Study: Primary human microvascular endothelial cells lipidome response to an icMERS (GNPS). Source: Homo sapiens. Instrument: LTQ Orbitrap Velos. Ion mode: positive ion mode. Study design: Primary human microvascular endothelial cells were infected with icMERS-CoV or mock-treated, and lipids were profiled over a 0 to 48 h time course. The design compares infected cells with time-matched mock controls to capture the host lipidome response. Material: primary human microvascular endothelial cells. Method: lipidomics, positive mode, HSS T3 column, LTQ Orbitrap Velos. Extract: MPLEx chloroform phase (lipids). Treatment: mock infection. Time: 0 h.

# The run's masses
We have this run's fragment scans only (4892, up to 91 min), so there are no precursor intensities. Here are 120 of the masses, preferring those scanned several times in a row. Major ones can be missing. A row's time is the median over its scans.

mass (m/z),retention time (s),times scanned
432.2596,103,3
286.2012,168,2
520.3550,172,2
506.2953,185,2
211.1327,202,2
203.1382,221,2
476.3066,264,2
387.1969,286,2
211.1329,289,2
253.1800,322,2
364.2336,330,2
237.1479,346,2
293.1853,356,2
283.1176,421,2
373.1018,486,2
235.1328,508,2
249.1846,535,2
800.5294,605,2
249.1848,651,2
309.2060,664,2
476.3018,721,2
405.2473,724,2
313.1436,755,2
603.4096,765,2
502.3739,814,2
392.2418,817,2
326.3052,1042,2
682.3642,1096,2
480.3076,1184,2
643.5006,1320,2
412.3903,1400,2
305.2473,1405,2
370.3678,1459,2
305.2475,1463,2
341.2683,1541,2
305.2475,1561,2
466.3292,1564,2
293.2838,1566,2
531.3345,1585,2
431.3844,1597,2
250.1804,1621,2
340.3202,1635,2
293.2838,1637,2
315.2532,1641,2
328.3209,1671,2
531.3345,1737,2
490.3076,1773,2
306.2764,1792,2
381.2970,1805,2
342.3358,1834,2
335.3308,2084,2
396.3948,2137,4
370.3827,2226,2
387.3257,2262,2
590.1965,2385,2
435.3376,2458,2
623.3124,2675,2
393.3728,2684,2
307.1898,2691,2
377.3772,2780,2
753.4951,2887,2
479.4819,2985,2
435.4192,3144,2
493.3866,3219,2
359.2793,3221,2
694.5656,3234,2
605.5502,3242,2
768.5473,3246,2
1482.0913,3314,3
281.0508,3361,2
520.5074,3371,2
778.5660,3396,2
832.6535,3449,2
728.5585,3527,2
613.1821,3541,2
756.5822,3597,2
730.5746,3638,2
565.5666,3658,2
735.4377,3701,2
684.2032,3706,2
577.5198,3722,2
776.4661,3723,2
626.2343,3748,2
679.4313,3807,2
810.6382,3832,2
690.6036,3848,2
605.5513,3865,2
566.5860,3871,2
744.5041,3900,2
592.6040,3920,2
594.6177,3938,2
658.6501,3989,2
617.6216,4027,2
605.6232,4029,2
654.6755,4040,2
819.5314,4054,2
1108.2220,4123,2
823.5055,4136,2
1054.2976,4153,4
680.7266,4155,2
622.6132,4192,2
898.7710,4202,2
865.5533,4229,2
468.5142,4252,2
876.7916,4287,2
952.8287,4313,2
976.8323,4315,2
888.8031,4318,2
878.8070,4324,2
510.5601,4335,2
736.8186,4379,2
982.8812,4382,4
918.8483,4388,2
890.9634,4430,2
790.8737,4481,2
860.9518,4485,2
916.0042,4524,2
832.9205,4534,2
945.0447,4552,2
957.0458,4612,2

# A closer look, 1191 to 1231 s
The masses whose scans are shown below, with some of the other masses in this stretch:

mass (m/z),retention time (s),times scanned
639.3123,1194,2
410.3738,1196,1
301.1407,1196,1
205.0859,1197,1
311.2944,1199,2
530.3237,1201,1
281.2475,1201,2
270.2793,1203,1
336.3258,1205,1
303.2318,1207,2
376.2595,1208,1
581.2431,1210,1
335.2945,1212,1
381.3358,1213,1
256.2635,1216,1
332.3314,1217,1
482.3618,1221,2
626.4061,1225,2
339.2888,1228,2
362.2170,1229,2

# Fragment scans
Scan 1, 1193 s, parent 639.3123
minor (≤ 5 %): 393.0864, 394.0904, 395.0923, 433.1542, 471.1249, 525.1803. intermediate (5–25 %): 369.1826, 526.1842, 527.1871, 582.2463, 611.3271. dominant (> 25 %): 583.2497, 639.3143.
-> Mass differences fit C4H8 to 583.2497. Candidate ion formulas, none certain: C34H48NaO10+ 0.13.

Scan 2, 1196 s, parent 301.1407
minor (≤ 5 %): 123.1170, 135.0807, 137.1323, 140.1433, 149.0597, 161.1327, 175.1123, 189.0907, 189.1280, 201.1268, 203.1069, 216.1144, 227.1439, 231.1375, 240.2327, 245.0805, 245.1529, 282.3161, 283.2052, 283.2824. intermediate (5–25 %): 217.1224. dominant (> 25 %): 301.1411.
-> C16H22NaO4+; most likely C16H22O4 as [M+Na]+. No structure assigned. This ion alone may not settle the call. Estimated probability 0.75.
Peak assignments:
- 123.1170 = C9H15+
- 135.0807 = C9H11O+
- 137.1323 = C10H17+
- 149.0597 = C9H9O2+
- 161.1327 = C12H17+
- 175.1123 = C12H15O+
- 189.0907 = C12H13O2+
- 189.1280 = C13H17O+
- 201.1268 = C14H17O+
- 203.1069 = C13H15O2+
- 216.1144 = C14H16O2+•
- 217.1224 = C14H17O2+
- 227.1439 = C16H19O+
- 231.1375 = C15H19O2+
- 301.1411 = C16H22NaO4+ precursor

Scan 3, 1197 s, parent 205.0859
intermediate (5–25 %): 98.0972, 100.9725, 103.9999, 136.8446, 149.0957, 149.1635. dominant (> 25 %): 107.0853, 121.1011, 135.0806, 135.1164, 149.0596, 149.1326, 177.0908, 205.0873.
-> The ion is C12H13O3+. A better scan would help confirm this. Estimated probability 0.92.
Peak assignments:
- 107.0853 = C8H11+
- 121.1011 = C9H13+
- 135.0806 = C9H11O+
- 149.0596 = C9H9O2+
- 149.0957 = C10H13O+
- 177.0908 = C11H13O2+
- 205.0873 = C12H13O3+ precursor

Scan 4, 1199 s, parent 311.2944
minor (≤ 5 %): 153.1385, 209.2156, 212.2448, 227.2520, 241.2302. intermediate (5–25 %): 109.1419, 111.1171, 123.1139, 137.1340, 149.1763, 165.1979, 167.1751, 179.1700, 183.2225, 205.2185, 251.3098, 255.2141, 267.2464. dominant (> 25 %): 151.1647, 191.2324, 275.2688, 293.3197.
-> The ion is C20H39O2+. A better scan would help confirm this. Some main peaks are unassigned, so the spectrum may be mixed.

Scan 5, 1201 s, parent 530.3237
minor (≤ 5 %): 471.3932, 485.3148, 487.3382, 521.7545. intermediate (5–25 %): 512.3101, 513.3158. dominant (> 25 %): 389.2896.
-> Candidate ion formulas, none certain: C25H50NNaO7P+ 0.50; C29H44N3O6+ 0.10. Top candidate: [M+Na]+ of C25H50NO7P.

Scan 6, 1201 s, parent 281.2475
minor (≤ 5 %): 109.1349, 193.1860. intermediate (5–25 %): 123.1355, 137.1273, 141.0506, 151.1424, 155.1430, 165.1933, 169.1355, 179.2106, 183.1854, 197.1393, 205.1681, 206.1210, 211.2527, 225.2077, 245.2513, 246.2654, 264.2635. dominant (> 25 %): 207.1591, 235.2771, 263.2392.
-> Best ion formula, uncertain: C18H33O2+. Some main peaks are unassigned, so the spectrum may be mixed.

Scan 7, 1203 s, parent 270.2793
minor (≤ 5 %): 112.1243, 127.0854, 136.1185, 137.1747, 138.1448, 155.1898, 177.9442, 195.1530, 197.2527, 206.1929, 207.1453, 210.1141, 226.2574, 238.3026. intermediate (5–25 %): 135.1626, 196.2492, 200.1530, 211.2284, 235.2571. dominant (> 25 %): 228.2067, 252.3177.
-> Best ion formula, uncertain: C17H36NO+. A better scan would help confirm this. Some main peaks are unassigned, so the spectrum may be mixed.

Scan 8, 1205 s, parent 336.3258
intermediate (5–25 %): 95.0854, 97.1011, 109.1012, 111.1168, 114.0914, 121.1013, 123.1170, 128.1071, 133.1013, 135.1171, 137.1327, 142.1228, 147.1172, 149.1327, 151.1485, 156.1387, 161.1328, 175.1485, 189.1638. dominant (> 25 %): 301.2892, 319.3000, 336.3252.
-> The ion is C22H42NO+. Estimated probability 0.99.
Peak assignments:
- 95.0854 = C7H11+
- 97.1011 = C7H13+
- 109.1012 = C8H13+
- 111.1168 = C8H15+
- 114.0914 = C6H12NO+
- 121.1013 = C9H13+
- 123.1170 = C9H15+
- 128.1071 = C7H14NO+
- 133.1013 = C10H13+
- 135.1171 = C10H15+
- 137.1327 = C10H17+
- 142.1228 = C8H16NO+
- 147.1172 = C11H15+
- 149.1327 = C11H17+
- 151.1485 = C11H19+
- 156.1387 = C9H18NO+
- 161.1328 = C12H17+
- 175.1485 = C13H19+
- 301.2892 = C22H37+
- 319.3000 = C22H39O+
- 336.3252 = C22H42NO+ precursor

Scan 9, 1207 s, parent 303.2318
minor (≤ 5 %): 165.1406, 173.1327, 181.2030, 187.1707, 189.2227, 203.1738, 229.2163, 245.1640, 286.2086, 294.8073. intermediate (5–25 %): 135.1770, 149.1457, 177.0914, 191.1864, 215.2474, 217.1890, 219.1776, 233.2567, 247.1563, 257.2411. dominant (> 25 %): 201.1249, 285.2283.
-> Best ion formula, uncertain: C20H31O2+. Some main peaks are unassigned, so the spectrum may be mixed.

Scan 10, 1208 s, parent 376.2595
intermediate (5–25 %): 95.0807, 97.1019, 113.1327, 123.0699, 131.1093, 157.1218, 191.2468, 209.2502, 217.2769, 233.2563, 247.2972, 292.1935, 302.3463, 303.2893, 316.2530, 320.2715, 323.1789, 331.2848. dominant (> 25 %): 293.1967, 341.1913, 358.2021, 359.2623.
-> By mass alone: 113.1327 C8H17+, 97.1019 C7H13+.

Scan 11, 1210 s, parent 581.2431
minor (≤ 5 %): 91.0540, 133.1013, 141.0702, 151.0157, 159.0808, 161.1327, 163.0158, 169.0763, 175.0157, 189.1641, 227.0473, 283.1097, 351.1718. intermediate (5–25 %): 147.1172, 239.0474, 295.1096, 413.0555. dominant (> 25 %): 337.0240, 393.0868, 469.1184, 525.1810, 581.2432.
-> Mass differences fit C4H8 to 525.1810. By mass alone: 147.1172 C11H15+.

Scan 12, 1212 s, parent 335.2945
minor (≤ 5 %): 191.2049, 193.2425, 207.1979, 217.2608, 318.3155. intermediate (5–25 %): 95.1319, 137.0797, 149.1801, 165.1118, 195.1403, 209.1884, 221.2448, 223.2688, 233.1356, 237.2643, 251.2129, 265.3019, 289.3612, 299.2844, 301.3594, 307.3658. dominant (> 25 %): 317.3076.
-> The ion is C22H39O2+. A better scan would help confirm this. Some main peaks are unassigned, so the spectrum may be mixed.

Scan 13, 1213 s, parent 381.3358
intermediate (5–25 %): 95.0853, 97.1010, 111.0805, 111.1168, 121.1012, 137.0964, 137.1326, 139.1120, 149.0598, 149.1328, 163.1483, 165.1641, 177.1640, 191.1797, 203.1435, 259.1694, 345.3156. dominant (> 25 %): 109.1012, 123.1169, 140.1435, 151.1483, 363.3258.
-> C24H45O3+; most likely C24H44O3 as [M+H]+. No structure assigned. Estimated probability 0.81.
Peak assignments:
- 95.0853 = C7H11+
- 97.1010 = C7H13+
- 109.1012 = C8H13+
- 111.0805 = C7H11O+
- 111.1168 = C8H15+
- 121.1012 = C9H13+
- 123.1169 = C9H15+
- 137.0964 = C9H13O+
- 137.1326 = C10H17+
- 139.1120 = C9H15O+
- 149.1328 = C11H17+
- 151.1483 = C11H19+
- 163.1483 = C12H19+
- 165.1641 = C12H21+
- 177.1640 = C13H21+
- 191.1797 = C14H23+
- 203.1435 = C14H19O+
- 345.3156 = C24H41O+
- 363.3258 = C24H43O2+

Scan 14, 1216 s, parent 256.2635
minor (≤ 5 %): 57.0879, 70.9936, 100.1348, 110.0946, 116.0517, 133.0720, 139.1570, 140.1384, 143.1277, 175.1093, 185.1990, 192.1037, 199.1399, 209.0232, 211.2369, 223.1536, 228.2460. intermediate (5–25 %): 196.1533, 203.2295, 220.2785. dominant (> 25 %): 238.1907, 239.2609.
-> Best ion formula, uncertain: C16H34NO+. A better scan would help confirm this. Some main peaks are unassigned, so the spectrum may be mixed.

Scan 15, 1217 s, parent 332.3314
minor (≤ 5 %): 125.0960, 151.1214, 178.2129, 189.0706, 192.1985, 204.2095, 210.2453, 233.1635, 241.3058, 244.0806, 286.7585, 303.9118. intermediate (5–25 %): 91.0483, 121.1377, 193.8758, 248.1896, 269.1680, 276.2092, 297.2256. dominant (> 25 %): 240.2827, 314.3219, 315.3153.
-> The ion is C23H42N+. A better scan would help confirm this.

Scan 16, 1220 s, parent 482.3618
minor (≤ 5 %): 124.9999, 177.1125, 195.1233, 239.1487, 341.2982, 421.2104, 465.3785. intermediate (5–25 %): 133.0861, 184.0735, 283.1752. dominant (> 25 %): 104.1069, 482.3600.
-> Tentatively the lipid LPC O-16:0 (C24H52NO6P, [M+H]+). Estimated probability 0.66.
Peak assignments:
- 104.1069 = C5H14NO+
- 184.0735 = C5H15NO4P+
- 482.3600 = C24H53NO6P+ precursor

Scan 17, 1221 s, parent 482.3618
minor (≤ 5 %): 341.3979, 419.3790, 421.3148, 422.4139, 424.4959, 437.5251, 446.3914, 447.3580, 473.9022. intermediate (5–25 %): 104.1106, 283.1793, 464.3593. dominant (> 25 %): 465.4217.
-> The ion is C24H53NO6P+. A better scan would help confirm this. Some main peaks are unassigned, so the spectrum may be mixed.

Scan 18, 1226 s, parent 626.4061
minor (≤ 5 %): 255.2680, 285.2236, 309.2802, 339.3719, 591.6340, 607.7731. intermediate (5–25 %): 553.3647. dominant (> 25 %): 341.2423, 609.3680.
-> The ion is C37H56NO7+. A better scan would help confirm this.

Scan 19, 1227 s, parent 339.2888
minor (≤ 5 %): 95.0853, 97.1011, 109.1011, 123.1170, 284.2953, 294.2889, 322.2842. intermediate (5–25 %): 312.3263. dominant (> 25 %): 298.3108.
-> The ion is C21H39O3+. A better scan would help confirm this. Some main peaks are unassigned, so the spectrum may be mixed.

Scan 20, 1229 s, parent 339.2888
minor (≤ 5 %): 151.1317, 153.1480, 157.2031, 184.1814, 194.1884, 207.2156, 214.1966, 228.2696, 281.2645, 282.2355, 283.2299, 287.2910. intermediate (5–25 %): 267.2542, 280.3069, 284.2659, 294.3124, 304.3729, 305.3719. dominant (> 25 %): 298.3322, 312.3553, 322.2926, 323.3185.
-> The ion is C21H39O3+. A better scan would help confirm this. Some main peaks are unassigned, so the spectrum may be mixed.

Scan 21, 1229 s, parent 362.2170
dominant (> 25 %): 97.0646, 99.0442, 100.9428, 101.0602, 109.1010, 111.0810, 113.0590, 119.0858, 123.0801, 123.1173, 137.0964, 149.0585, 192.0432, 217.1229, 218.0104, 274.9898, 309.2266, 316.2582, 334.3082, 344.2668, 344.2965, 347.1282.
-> Best ion formula, uncertain: C17H32NO7+. Estimated probability 0.61.
Peak assignments:
- 97.0646 = C6H9O+
- 99.0442 = C5H7O2+
- 101.0602 = C5H9O2+
- 109.1010 = C8H13+
- 111.0810 = C7H11O+
- 113.0590 = C6H9O2+
- 119.0858 = C9H11+
- 123.0801 = C8H11O+
- 123.1173 = C9H15+
- 137.0964 = C9H13O+
- 217.1229 = C14H17O2+
Candidates for C17H28O7 [M+NH4]+, with the chance of each:
- 13% Monic acid A, CC(=CC(=O)O)CC1OCC(CC2OC2C(C)C(C)O)C(O)C1O
- 87% something else

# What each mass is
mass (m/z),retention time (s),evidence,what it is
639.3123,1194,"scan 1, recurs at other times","unknown (perhaps background, or a peak's tail)"
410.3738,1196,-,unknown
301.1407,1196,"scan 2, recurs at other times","probably C16H22O4 [M+Na]+ (perhaps background, or a peak's tail)"
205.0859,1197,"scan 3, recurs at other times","probably C12H13O3+ (perhaps background, or a peak's tail)"
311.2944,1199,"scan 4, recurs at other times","probably C20H39O2+ (the spectrum may be mixed) (perhaps background, or a peak's tail)"
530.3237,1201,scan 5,unknown
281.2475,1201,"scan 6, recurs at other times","tentatively C18H33O2+ (the spectrum may be mixed) (perhaps background, or a peak's tail)"
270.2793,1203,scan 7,tentatively C17H36NO+ (the spectrum may be mixed)
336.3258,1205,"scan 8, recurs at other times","C22H42NO+ (perhaps background, or a peak's tail)"
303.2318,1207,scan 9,tentatively C20H31O2+ (the spectrum may be mixed)
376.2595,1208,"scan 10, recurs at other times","unknown (perhaps background, or a peak's tail)"
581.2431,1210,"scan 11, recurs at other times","unknown (perhaps background, or a peak's tail)"
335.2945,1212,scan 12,probably C22H39O2+ (the spectrum may be mixed)
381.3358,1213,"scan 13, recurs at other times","probably C24H44O3 [M+H]+ (perhaps background, or a peak's tail)"
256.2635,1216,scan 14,tentatively C16H34NO+ (the spectrum may be mixed)
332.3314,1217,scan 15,probably C23H42N+
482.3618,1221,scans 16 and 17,"tentatively LPC O-16:0, C24H52NO6P [M+H]+"
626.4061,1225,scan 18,probably C37H56NO7+
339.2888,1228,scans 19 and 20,probably C21H39O3+ (the spectrum may be mixed)
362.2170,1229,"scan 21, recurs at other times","tentatively C17H32NO7+ (perhaps background, or a peak's tail)"